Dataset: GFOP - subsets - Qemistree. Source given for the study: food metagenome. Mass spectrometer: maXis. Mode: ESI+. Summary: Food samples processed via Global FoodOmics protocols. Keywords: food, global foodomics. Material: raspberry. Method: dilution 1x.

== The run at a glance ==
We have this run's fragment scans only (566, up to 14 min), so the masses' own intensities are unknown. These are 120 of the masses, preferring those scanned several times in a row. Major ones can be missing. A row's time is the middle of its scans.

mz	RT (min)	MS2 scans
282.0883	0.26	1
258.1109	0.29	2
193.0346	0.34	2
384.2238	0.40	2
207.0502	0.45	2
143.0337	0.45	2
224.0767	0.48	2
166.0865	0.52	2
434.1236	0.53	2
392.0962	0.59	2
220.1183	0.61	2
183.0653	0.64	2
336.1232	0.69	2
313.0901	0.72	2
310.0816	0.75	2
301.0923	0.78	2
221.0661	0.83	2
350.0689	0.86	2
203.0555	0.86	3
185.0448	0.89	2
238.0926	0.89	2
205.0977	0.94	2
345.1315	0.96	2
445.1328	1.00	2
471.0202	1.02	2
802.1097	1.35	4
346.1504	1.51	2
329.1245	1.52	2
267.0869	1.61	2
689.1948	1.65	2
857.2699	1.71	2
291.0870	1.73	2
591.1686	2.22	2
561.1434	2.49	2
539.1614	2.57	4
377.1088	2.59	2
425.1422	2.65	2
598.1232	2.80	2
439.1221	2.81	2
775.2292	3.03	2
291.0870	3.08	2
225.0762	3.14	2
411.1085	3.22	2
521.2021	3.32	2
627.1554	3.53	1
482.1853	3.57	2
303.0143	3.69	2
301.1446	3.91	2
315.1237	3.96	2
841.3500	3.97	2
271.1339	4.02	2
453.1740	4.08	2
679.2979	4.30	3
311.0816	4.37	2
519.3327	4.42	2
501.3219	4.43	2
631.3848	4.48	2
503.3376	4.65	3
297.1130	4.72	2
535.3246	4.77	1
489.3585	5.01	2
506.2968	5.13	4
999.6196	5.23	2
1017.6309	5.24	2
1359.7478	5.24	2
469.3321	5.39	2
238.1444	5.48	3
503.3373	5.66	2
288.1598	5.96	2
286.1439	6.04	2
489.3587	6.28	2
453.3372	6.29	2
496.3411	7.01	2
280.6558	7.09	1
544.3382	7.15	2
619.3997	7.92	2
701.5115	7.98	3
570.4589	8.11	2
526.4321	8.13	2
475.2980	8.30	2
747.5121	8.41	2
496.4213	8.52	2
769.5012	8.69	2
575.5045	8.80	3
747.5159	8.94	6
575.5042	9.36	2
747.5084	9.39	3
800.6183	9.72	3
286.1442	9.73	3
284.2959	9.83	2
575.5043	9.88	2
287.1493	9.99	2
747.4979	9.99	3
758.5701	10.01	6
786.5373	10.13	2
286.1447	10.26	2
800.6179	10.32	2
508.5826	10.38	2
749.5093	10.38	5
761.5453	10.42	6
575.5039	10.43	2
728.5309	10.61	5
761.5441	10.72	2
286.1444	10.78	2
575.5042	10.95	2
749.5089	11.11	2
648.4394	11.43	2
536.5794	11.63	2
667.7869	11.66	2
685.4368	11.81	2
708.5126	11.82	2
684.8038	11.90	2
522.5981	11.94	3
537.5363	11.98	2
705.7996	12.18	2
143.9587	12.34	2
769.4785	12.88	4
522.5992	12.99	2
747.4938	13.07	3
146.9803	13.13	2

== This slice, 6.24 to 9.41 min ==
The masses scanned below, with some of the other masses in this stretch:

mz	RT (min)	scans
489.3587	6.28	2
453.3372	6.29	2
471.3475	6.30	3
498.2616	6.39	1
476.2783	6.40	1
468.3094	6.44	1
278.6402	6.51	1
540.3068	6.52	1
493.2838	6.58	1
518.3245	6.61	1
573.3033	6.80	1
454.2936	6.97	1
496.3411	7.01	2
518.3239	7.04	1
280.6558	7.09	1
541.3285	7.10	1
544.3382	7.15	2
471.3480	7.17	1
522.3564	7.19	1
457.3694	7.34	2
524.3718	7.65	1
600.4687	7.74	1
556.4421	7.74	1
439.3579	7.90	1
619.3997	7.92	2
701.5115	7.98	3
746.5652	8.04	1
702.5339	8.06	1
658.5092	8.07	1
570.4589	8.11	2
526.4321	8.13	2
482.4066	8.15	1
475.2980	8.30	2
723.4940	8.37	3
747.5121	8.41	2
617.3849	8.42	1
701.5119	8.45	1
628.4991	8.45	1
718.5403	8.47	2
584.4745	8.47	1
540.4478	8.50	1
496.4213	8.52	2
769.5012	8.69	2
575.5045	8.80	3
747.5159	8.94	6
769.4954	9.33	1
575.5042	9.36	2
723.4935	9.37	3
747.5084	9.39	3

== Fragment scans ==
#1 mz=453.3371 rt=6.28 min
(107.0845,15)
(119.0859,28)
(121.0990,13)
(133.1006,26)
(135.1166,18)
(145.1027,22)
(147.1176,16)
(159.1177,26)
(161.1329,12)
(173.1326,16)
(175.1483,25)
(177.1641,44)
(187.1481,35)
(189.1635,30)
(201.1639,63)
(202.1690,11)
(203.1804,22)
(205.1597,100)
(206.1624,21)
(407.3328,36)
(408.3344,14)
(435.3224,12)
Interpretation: Tentatively C=C(C)C1CCC2(C(=O)O)CCC3(C)C(CCC4C5(C)CCC(=O)C(C)(C)C5C(O)CC43C)C12 or a related isomer (C30H46O4, [M+H-H2O]+). Estimated probability 0.53. Class: Prenol lipids.
Possible structures (probability): C=C(C)C1CCC2(C(=O)O)CCC3(C)C(CCC4C5(C)CCC(=O)C(C)(C)C5C(O)CC43C)C12 as [M+H-H2O]+ 0.33; CC(C)C1C2CC3(CCC4(C)C(=CCC5C6(C)CCC(=O)C(C)(C)C6CCC54C)C13)C(=O)O2 as [M+H]+ 0.04; not listed 0.63
Annotated peaks: 205.1597: C14H21O+; 203.1804: C15H23+; 201.1639: C15H21+; 189.1635: C14H21+; 187.1481: C14H19+; 177.1641: C13H21+; 175.1483: C13H19+; 173.1326: C13H17+; 161.1329: C12H17+; 159.1177: C12H15+; 147.1176: C11H15+; 135.1166: C10H15+; 133.1006: C10H13+; 119.0859: C9H11+

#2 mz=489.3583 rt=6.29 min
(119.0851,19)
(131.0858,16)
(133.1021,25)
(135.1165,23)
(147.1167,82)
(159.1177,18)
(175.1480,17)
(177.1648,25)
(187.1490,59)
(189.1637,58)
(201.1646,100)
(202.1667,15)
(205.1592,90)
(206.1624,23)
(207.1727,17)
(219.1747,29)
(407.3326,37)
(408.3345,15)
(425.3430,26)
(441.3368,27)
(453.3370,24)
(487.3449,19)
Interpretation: [M+H]+ of C30H48O5. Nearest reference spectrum euscaphic acid, CC1CCC2(C(=O)O)CCC3(C)C(=CCC4C5(C)CC(O)C(O)C(C)(C)C5CCC43C)C2C1(C)O; the fit is partial, so an isomer is as likely.
Annotated peaks: 453.3370: C30H45O3+; 425.3430: C29H45O2+; 219.1747: C15H23O+; 205.1592: C14H21O+; 201.1646: C15H21+; 189.1637: C14H21+; 187.1490: C14H19+; 177.1648: C13H21+; 175.1480: C13H19+; 159.1177: C12H15+; 147.1167: C11H15+; 135.1165: C10H15+; 133.1021: C10H13+; 131.0858: C10H11+; 119.0851: C9H11+

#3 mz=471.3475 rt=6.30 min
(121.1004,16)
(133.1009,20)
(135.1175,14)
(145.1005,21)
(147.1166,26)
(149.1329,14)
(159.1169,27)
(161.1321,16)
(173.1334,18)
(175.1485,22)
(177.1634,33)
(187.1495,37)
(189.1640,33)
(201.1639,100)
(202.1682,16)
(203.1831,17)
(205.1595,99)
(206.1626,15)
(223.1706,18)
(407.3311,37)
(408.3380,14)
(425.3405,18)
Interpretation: Elutes with scan 1, and the two masses fit one molecule, C30H46O4, as [M+H-H2O]+ there and [M+H]+ here. That would make the ion C30H47O4+.
Annotated peaks: 425.3405: C29H45O2+; 408.3380: C29H44O+•; 407.3311: C29H43O+; 205.1595: C14H21O+; 201.1639: C15H21+; 189.1640: C14H21+; 177.1634: C13H21+; 175.1485: C13H19+; 173.1334: C13H17+; 161.1321: C12H17+; 159.1169: C12H15+; 149.1329: C11H17+; 147.1166: C11H15+; 145.1005: C11H13+; 135.1175: C10H15+; 133.1009: C10H13+; 121.1004: C9H13+

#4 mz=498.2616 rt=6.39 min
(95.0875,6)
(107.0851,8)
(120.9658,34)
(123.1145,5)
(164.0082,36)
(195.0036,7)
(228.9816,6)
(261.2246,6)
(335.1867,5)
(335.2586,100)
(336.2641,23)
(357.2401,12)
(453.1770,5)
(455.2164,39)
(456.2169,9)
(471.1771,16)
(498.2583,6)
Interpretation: Tentatively the lipid LPE 18:3 (C23H42NO7P, [M+Na]+). Estimated probability 0.66.
Annotated peaks: 498.2583: C23H42NNaO7P+ precursor; 455.2164: C21H37NaO7P+; 357.2401: C21H34NaO3+; 335.2586: C21H35O3+; 195.0036: C3H9NaO6P+; 164.0082: C2H8NNaO4P+; 107.0851: C8H11+

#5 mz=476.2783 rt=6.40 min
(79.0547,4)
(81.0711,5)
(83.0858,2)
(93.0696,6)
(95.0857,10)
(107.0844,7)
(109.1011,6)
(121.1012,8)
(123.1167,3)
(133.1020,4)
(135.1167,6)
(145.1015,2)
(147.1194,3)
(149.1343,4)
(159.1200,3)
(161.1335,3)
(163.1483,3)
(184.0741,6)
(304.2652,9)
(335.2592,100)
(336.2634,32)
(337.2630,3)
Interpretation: Elutes with scan 4, and together they fit one molecule, C23H42NO7P, as [M+Na]+ there and [M+H]+ here. The ion is then C23H43NO7P+.
Annotated peaks: 335.2592: C21H35O3+; 184.0741: C5H15NO4P+; 135.1167: C10H15+; 133.1020: C10H13+; 121.1012: C9H13+; 109.1011: C8H13+; 95.0857: C7H11+; 93.0696: C7H9+

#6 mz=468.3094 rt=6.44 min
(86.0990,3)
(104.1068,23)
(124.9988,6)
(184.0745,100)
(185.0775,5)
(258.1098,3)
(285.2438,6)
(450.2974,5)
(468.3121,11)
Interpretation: [M+H]+ of LPC 14:0, C22H46NO7P (rule-based lipid annotation). Branching and the place of the chain on the backbone are not determined.
Annotated peaks: 468.3121: C22H47NO7P+ precursor; 450.2974: C22H45NO6P+; 104.1068: C5H14NO+

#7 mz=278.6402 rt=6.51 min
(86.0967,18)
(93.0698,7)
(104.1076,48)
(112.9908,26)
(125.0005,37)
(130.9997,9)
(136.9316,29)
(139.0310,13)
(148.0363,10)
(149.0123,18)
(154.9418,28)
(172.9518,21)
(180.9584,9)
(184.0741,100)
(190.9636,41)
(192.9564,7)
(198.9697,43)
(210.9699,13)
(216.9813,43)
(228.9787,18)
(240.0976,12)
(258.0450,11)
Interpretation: No confident match or formula.

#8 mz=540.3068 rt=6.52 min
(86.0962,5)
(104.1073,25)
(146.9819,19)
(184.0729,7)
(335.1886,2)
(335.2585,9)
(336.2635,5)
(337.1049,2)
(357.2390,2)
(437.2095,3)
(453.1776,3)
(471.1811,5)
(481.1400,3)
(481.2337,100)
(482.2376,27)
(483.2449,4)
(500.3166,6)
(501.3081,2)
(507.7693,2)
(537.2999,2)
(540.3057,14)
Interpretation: Likely formula C26H48NO7P ([M+Na]+, ion C26H48NNaO7P+). Estimated probability 0.95.
Annotated peaks: 540.3057: C26H48NNaO7P+ precursor; 481.2337: C23H39NaO7P+; 335.2585: C21H35O3+; 146.9819: C2H5NaO4P+; 104.1073: C5H14NO+; 86.0962: C5H12N+

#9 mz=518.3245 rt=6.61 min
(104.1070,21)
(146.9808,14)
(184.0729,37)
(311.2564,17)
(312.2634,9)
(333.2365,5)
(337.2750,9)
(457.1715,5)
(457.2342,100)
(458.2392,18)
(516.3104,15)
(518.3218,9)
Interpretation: Likely formula C26H48NO7P ([M+H]+, ion C26H49NO7P+).

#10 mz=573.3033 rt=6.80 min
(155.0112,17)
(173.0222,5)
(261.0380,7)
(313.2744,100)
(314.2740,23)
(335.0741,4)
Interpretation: Likely the lipid LPI 16:0 (C25H49O12P, [M+H]+). Estimated probability 0.90.
Annotated peaks: 335.0741: C9H20O11P+; 313.2744: C19H37O3+; 261.0380: C6H14O9P+; 155.0112: C3H8O5P+

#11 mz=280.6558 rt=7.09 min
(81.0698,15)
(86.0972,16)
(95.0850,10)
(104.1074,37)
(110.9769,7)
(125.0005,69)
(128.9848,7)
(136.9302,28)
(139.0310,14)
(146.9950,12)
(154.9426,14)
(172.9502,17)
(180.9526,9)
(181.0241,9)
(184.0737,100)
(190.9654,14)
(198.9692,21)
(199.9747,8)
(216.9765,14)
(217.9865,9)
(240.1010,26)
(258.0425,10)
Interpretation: Reads as inorganic or metal-containing ion. A better scan would help confirm this. Estimated probability 0.78.

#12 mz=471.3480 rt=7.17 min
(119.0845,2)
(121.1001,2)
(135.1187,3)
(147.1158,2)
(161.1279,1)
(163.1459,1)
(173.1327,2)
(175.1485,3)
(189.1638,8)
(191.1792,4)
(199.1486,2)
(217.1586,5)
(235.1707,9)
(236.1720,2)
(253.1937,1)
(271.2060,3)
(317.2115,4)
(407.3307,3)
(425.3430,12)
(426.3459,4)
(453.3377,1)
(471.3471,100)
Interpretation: [M+H]+ of C30H46O4; best candidate, uncertain: enoxolone, CC1(C(=O)O)CCC2(C)CCC3(C)C(=CC(=O)C4C5(C)CCC(O)C(C)(C)C5CCC43C)C2C1. Estimated probability 0.59.
Possible structures for C30H46O4 [M+H]+ (probability): enoxolone, CC1(C(=O)O)CCC2(C)CCC3(C)C(=CC(=O)C4C5(C)CCC(O)C(C)(C)C5CCC43C)C2C1 0.59; Obtusilin, CC1CCC2(C(=O)O)CCC3(C)C(=CC(=O)C4C5(C)CCC(O)C(C)(C)C5CCC43C)C2C1C 0.07; CC1(C)CCC2(C(=O)O)CCC3(C)C(=CC(=O)C4C5(C)CCC(O)C(C)(C)C5CCC43C)C2C1 0.05; not listed 0.29
Annotated peaks: 471.3471: C30H47O4+ precursor; 453.3377: C30H45O3+; 425.3430: C29H45O2+; 407.3307: C29H43O+; 317.2115: C20H29O3+; 271.2060: C19H27O+; 217.1586: C15H21O+; 199.1486: C15H19+; 191.1792: C14H23+; 189.1638: C14H21+; 175.1485: C13H19+; 173.1327: C13H17+

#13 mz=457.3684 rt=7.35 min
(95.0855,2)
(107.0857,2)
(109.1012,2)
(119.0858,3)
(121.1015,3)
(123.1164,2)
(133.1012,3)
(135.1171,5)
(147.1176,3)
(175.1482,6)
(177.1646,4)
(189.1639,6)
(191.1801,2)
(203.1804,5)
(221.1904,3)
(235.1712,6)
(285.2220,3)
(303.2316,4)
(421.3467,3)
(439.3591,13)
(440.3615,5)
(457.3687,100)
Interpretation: Likely formula C30H48O3 ([M+H]+, ion C30H49O3+). Estimated probability 0.99.
Annotated peaks: 457.3687: C30H49O3+ precursor; 421.3467: C30H45O+; 303.2316: C20H31O2+; 285.2220: C20H29O+; 221.1904: C15H25O+; 203.1804: C15H23+; 191.1801: C14H23+; 189.1639: C14H21+; 177.1646: C13H21+; 175.1482: C13H19+; 147.1176: C11H15+; 135.1171: C10H15+; 133.1012: C10H13+; 123.1164: C9H15+; 121.1015: C9H13+; 119.0858: C9H11+; 109.1012: C8H13+; 107.0857: C8H11+; 95.0855: C7H11+

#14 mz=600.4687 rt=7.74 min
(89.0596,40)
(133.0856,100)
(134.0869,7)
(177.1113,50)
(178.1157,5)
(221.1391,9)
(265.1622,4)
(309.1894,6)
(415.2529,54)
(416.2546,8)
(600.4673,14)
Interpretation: [M+NH4]+ of C30H62O10; probably Polidocanol, CCCCCCCCCCCCOCCOCCOCCOCCOCCOCCOCCOCCOCCO or a near isomer. Estimated probability 0.73.
Annotated peaks: 600.4673: C30H66NO10+ precursor; 415.2529: C18H39O10+; 221.1391: C10H21O5+; 177.1113: C8H17O4+; 133.0856: C6H13O3+; 89.0596: C4H9O2+

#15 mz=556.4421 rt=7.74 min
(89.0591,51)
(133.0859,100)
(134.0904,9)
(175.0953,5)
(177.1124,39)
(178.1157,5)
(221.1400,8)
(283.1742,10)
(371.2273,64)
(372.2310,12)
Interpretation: [M+NH4]+ of C28H58O9; probably Octaethylene glycol monododecyl ether, CCCCCCCCCCCCOCCOCCOCCOCCOCCOCCOCCOCCO or a near isomer. Estimated probability 0.74. Class: Organooxygen compounds.
Annotated peaks: 371.2273: C16H35O9+; 283.1742: C12H27O7+; 177.1124: C8H17O4+; 133.0859: C6H13O3+; 89.0591: C4H9O2+

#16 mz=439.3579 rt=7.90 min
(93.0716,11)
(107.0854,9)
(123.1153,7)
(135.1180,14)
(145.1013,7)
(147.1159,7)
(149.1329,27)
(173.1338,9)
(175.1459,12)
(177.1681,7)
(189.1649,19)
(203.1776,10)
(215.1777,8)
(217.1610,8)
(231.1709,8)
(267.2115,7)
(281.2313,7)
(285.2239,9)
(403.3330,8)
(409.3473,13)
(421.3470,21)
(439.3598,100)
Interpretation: Composition C30H47O2+; not identified further.

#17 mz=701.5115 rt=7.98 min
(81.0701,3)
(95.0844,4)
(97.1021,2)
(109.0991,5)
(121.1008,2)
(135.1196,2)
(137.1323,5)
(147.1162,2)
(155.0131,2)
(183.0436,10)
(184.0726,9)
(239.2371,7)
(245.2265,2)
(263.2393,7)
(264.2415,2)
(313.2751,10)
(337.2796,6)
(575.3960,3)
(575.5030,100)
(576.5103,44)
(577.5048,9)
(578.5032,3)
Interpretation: Tentatively 1-palmitoyl-2-linoleoyl-glycero-3-phosphoethanol, CCCCCC=CCC=CCCCCCCCC(=O)OC(COC(=O)CCCCCCCCCCCCCCC)COP(=O)(O)OCC or a related isomer (C39H73O8P, [M+H]+). Estimated probability 0.55.
Annotated peaks: 576.5103: C37H68O4+•; 575.5030: C37H67O4+; 239.2371: C16H31O+; 183.0436: C12H7O2+; 137.1323: C10H17+

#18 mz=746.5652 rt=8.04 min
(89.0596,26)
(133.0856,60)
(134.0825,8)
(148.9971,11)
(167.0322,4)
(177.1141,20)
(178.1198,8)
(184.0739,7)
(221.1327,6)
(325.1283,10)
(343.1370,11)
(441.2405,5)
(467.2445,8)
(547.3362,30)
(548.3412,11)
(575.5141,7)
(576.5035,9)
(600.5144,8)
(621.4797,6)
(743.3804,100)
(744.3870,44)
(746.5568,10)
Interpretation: By mass alone: 133.0856 C6H13O3+, 89.0596 C4H9O2+. Possible markers: 133.0856 (polyethylene glycol unit), 89.0596 (polyethylene glycol unit).

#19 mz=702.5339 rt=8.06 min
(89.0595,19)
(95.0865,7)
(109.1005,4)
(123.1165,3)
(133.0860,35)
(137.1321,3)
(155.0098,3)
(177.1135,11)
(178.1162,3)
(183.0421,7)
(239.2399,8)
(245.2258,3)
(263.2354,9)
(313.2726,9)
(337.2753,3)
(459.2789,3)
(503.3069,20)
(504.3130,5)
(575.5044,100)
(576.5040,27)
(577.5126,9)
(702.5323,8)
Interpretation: By mass alone: 133.0860 C6H13O3+, 89.0595 C4H9O2+. Possible markers: 133.0860 (polyethylene glycol unit), 89.0595 (polyethylene glycol unit).

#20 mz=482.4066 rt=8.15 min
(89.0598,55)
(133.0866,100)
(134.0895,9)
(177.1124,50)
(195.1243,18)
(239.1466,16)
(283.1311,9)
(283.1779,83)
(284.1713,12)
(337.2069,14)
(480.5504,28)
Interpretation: Likely formula C25H52O7 ([M+NH4]+, ion C25H56NO7+). A better scan would help confirm this. Estimated probability 0.84.
Possible structures for C25H52O7 [M+NH4]+ (probability): CCCCCCCCCCCCCOCCOCCOCCOCCOCCOCCO 0.22; CCCCCCCCCCCC(C)OCCOCCOCCOCCOCCOCCO (in silico) 0.06; not listed 0.72
Annotated peaks: 284.1713: C11H26NO7+

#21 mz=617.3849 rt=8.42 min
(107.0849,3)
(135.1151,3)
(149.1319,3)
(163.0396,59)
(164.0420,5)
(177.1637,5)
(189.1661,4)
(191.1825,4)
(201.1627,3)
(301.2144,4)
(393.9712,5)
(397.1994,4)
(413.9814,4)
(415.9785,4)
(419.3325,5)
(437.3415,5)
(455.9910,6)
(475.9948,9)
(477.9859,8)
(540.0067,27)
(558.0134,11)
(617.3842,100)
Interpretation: Ion formula probably C39H53O6+. Estimated probability 0.90.
Possible structures for C39H52O6 [M+H]+ (probability): CC1(C=O)CCC2(C)CCC3(C)C(=CC(=O)C4C5(C)CCC(OC(=O)C=Cc6ccc(O)c(O)c6)C(C)(C)C5CCC43C)C2C1 (in silico) 0.11; not listed 0.89
Annotated peaks: 617.3842: C39H53O6+ precursor; 437.3415: C30H45O2+; 419.3325: C30H43O+; 177.1637: C13H21+; 163.0396: C9H7O3+; 149.1319: C11H17+; 107.0849: C8H11+

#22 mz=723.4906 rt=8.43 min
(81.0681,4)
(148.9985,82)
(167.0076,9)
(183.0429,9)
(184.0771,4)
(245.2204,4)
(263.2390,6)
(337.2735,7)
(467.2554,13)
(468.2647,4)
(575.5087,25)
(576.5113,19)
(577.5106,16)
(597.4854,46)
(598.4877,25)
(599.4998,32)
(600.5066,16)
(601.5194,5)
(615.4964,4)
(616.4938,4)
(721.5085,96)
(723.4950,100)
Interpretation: Composition C39H73NaO8P+; not identified further.

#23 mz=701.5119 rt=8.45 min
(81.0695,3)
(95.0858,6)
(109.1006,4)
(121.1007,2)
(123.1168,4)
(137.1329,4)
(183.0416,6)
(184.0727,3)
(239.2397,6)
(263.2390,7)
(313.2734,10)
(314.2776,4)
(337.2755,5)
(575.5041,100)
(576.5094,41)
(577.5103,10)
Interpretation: Tentatively 1-palmitoyl-2-linoleoyl-glycero-3-phosphoethanol, CCCCCC=CCC=CCCCCCCCC(=O)OC(COC(=O)CCCCCCCCCCCCCCC)COP(=O)(O)OCC or a related isomer (C39H73O8P, [M+H]+). Estimated probability 0.55.
Annotated peaks: 575.5041: C37H67O4+; 313.2734: C19H37O3+; 183.0416: C5H12O5P+; 95.0858: C7H11+

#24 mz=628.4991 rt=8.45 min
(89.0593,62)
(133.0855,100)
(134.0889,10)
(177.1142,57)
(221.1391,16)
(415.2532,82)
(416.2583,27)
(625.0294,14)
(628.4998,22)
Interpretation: Ion formula probably C32H70NO10+. Estimated probability 0.80.
Annotated peaks: 628.4998: C32H70NO10+ precursor; 415.2532: C18H39O10+; 221.1391: C10H21O5+; 177.1142: C11H15NO+•; 133.0855: C6H13O3+; 89.0593: C4H9O2+

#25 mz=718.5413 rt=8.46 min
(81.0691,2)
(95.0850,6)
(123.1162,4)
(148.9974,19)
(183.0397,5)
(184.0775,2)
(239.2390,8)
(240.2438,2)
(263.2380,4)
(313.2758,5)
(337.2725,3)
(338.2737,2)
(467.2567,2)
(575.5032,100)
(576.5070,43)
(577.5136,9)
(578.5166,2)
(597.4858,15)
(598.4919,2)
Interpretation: Tentatively 1-palmitoyl-2-linoleoyl-glycero-3-phosphoethanol, CCCCCC=CCC=CCCCCCCCC(=O)OC(COC(=O)CCCCCCCCCCCCCCC)COP(=O)(O)OCC or a related isomer (C39H73O8P, [M+NH4]+). Estimated probability 0.68.
Annotated peaks: 597.4858: C32H70O7P+; 575.5032: C37H67O4+; 95.0850: C7H11+

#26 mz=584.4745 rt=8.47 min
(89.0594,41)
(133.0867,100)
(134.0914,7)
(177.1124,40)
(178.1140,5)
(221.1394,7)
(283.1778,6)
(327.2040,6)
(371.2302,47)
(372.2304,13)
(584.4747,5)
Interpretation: Ion formula probably C30H66NO9+. Estimated probability 0.66.
Possible structures for C30H62O9 [M+NH4]+ (probability): CCCCCCCCCCCCCCOCCOCCOCCOCCOCCOCCOCCOCCO 0.47; not listed 0.53
Annotated peaks: 584.4747: C30H66NO9+ precursor; 221.1394: C10H21O5+; 177.1124: C8H17O4+; 133.0867: C6H13O3+; 89.0594: C4H9O2+

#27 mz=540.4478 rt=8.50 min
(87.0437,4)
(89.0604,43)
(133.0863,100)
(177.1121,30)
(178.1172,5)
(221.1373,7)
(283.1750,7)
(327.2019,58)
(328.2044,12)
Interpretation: Tentatively CCCCCCCCCCCCCCOCCOCCOCCOCCOCCOCCOCCO or a related isomer (C28H58O8, [M+NH4]+). Estimated probability 0.59. Class: Organooxygen compounds.
Annotated peaks: 327.2019: C14H31O8+; 283.1750: C12H27O7+; 87.0437: C4H7O2+

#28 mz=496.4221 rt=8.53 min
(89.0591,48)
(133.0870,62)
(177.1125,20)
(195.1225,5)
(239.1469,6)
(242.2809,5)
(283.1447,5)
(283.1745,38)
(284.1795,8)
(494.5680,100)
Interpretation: Ion formula probably C26H58NO7+.

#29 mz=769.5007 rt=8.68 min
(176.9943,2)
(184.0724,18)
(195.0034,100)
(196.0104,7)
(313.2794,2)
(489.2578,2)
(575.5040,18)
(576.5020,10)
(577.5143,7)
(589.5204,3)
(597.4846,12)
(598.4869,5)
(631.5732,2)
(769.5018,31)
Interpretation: Likely formula C40H75O10P ([M+Na]+, ion C40H75NaO10P+). Estimated probability 0.87.
Annotated peaks: 769.5018: C40H75NaO10P+ precursor; 575.5040: C37H67O4+; 195.0034: C3H9NaO6P+

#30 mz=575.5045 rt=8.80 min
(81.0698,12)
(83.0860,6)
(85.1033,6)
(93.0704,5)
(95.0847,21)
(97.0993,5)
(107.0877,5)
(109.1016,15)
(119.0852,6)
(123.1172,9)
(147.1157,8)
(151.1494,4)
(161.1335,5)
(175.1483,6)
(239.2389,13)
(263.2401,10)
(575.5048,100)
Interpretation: Ion formula probably C37H67O4+. This spectrum alone may not be enough to confirm it. Estimated probability 0.77.
Annotated peaks: 575.5048: C37H67O4+ precursor; 175.1483: C13H19+; 161.1335: C12H17+; 123.1172: C9H15+; 119.0852: C9H11+; 109.1016: C8H13+; 95.0847: C7H11+; 93.0704: C7H9+; 83.0860: C6H11+; 81.0698: C6H9+

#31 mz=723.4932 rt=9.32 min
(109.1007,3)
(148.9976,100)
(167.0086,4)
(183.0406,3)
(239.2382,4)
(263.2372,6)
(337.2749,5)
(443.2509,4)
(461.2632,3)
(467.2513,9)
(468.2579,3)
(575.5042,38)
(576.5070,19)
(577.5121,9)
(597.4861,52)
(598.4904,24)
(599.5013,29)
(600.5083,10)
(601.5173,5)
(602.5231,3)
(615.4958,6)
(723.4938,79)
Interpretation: Tentatively CCCCCC=CCC=CCCCCCCCC(=O)OCC(COP(=O)(O)OCC)OC(=O)CCCCCCCCCCCCCCC or a related isomer (C39H73O8P, [M+Na]+). Estimated probability 0.53.
Annotated peaks: 723.4938: C39H73NaO8P+ precursor; 615.4958: C37H68NaO5+; 601.5173: C37H70NaO4+; 599.5013: C37H68NaO4+; 575.5042: C37H67O4+; 337.2749: C21H37O3+; 263.2372: C18H31O+; 167.0086: C2H9NaO5P+; 148.9976: C2H7NaO4P+

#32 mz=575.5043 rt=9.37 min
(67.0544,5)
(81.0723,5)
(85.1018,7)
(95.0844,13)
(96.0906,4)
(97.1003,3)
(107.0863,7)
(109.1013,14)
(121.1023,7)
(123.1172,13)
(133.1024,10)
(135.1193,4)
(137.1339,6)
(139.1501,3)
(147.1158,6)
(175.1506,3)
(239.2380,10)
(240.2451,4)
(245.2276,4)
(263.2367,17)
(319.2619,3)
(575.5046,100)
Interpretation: Likely formula C37H68O5 ([M+H-H2O]+, ion C37H67O4+). Estimated probability 0.89. Class: Glycerolipids.
Annotated peaks: 575.5046: C37H67O4+ precursor; 263.2367: C18H31O+; 239.2380: C16H31O+; 123.1172: C9H15+; 109.1013: C8H13+; 107.0863: C8H11+; 97.1003: C7H13+; 85.1018: C6H13+; 67.0544: C5H7+

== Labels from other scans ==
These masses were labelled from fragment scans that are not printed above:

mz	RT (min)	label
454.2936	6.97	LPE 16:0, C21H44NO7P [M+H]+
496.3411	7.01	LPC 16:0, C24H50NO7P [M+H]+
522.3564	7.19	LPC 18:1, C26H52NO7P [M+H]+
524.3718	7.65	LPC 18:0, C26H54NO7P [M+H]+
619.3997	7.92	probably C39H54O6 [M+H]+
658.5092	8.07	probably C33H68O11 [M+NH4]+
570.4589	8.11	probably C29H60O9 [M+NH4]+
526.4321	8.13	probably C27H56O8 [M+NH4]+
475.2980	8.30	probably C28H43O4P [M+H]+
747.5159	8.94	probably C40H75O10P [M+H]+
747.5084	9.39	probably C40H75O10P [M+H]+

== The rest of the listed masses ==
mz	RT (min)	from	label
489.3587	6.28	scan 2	tentatively euscaphic acid or an isomer, C30H48O5 [M+H]+
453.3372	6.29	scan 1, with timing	tentatively C=C(C)C1CCC2(C(=O)O)CCC3(C)C(CCC4C5(C)CCC(=O)C(C)(C)C5C(O)CC43C)C12 or an isomer, C30H46O4 [M+H-H2O]+, though it may just be [M+H-2H2O]+ of the molecule that gives 489.3587 (tentatively euscaphic acid or an isomer)
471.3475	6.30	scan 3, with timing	probably [M+H-H2O]+ of the molecule that gives 489.3587 (tentatively euscaphic acid or an isomer)
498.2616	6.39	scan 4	tentatively LPE 18:3, C23H42NO7P [M+Na]+
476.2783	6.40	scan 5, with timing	probably [M+H]+ of the molecule that gives 498.2616 (tentatively LPE 18:3)
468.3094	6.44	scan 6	LPC 14:0, C22H46NO7P [M+H]+
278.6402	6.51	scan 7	unassigned
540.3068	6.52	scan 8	probably C26H48NO7P [M+Na]+
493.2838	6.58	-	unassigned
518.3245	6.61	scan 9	probably C26H48NO7P [M+H]+
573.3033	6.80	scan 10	likely LPI 16:0, C25H49O12P [M+H]+
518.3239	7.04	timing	probably [M+Na]+ of the molecule that gives 496.3411 (LPC 16:0)
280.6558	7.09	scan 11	probably an inorganic or metal-containing ion
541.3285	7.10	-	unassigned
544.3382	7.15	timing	probably [M+Na]+ of the molecule that gives 522.3564 (LPC 18:1)
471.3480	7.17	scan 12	tentatively enoxolone, C30H46O4 [M+H]+
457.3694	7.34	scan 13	probably C30H48O3 [M+H]+
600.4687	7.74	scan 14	likely Polidocanol or an isomer, C30H62O10 [M+NH4]+, usually a lab contaminant
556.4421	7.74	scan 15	likely Octaethylene glycol monododecyl ether or an isomer, C28H58O9 [M+NH4]+, usually a lab contaminant
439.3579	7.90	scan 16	probably C30H47O2+
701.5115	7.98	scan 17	tentatively 1-palmitoyl-2-linoleoyl-glycero-3-phosphoethanol or an isomer, C39H73O8P [M+H]+
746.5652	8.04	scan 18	unassigned
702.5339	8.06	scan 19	unassigned
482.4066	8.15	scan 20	probably C25H52O7 [M+NH4]+
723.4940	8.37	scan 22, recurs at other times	probably C39H73NaO8P+ (perhaps background, or a peak's tail)
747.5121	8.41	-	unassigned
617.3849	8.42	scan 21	tentatively C39H53O6+
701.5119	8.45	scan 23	tentatively 1-palmitoyl-2-linoleoyl-glycero-3-phosphoethanol or an isomer, C39H73O8P [M+H]+
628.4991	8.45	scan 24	tentatively C32H70NO10+
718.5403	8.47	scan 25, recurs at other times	tentatively 1-palmitoyl-2-linoleoyl-glycero-3-phosphoethanol or an isomer, C39H73O8P [M+NH4]+ (perhaps background, or a peak's tail)
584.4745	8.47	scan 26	tentatively C30H66NO9+
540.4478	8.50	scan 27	tentatively CCCCCCCCCCCCCCOCCOCCOCCOCCOCCOCCOCCO or an isomer, C28H58O8 [M+NH4]+, usually a lab contaminant
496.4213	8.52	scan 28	tentatively C26H58NO7+
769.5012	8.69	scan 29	probably C40H75O10P [M+Na]+
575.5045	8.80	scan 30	tentatively C37H67O4+
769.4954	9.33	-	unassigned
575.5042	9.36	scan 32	probably C37H68O5 [M+H-H2O]+
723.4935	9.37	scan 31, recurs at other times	tentatively CCCCCC=CCC=CCCCCCCCC(=O)OCC(COP(=O)(O)OCC)OC(=O)CCCCCCCCCCCCCCC or an isomer, C39H73O8P [M+Na]+ (perhaps background, or a peak's tail)

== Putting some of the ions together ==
- At 6.28 min, 2 masses probably come from one molecule, tentatively euscaphic acid or an isomer (C30H48O5): 489.3587 [M+H]+ and 471.3475 [M+H-H2O]+.
- At 6.39 min, 2 masses probably come from one molecule, tentatively LPE 18:3 (C23H42NO7P): 498.2616 [M+Na]+ and 476.2783 [M+H]+.
- At 7.01 min, 2 masses probably come from one molecule, LPC 16:0 (C24H50NO7P): 496.3411 [M+H]+ and 518.3239 [M+Na]+.
- At 7.19 min, 2 masses probably come from one molecule, LPC 18:1 (C26H52NO7P): 522.3564 [M+H]+ and 544.3382 [M+Na]+.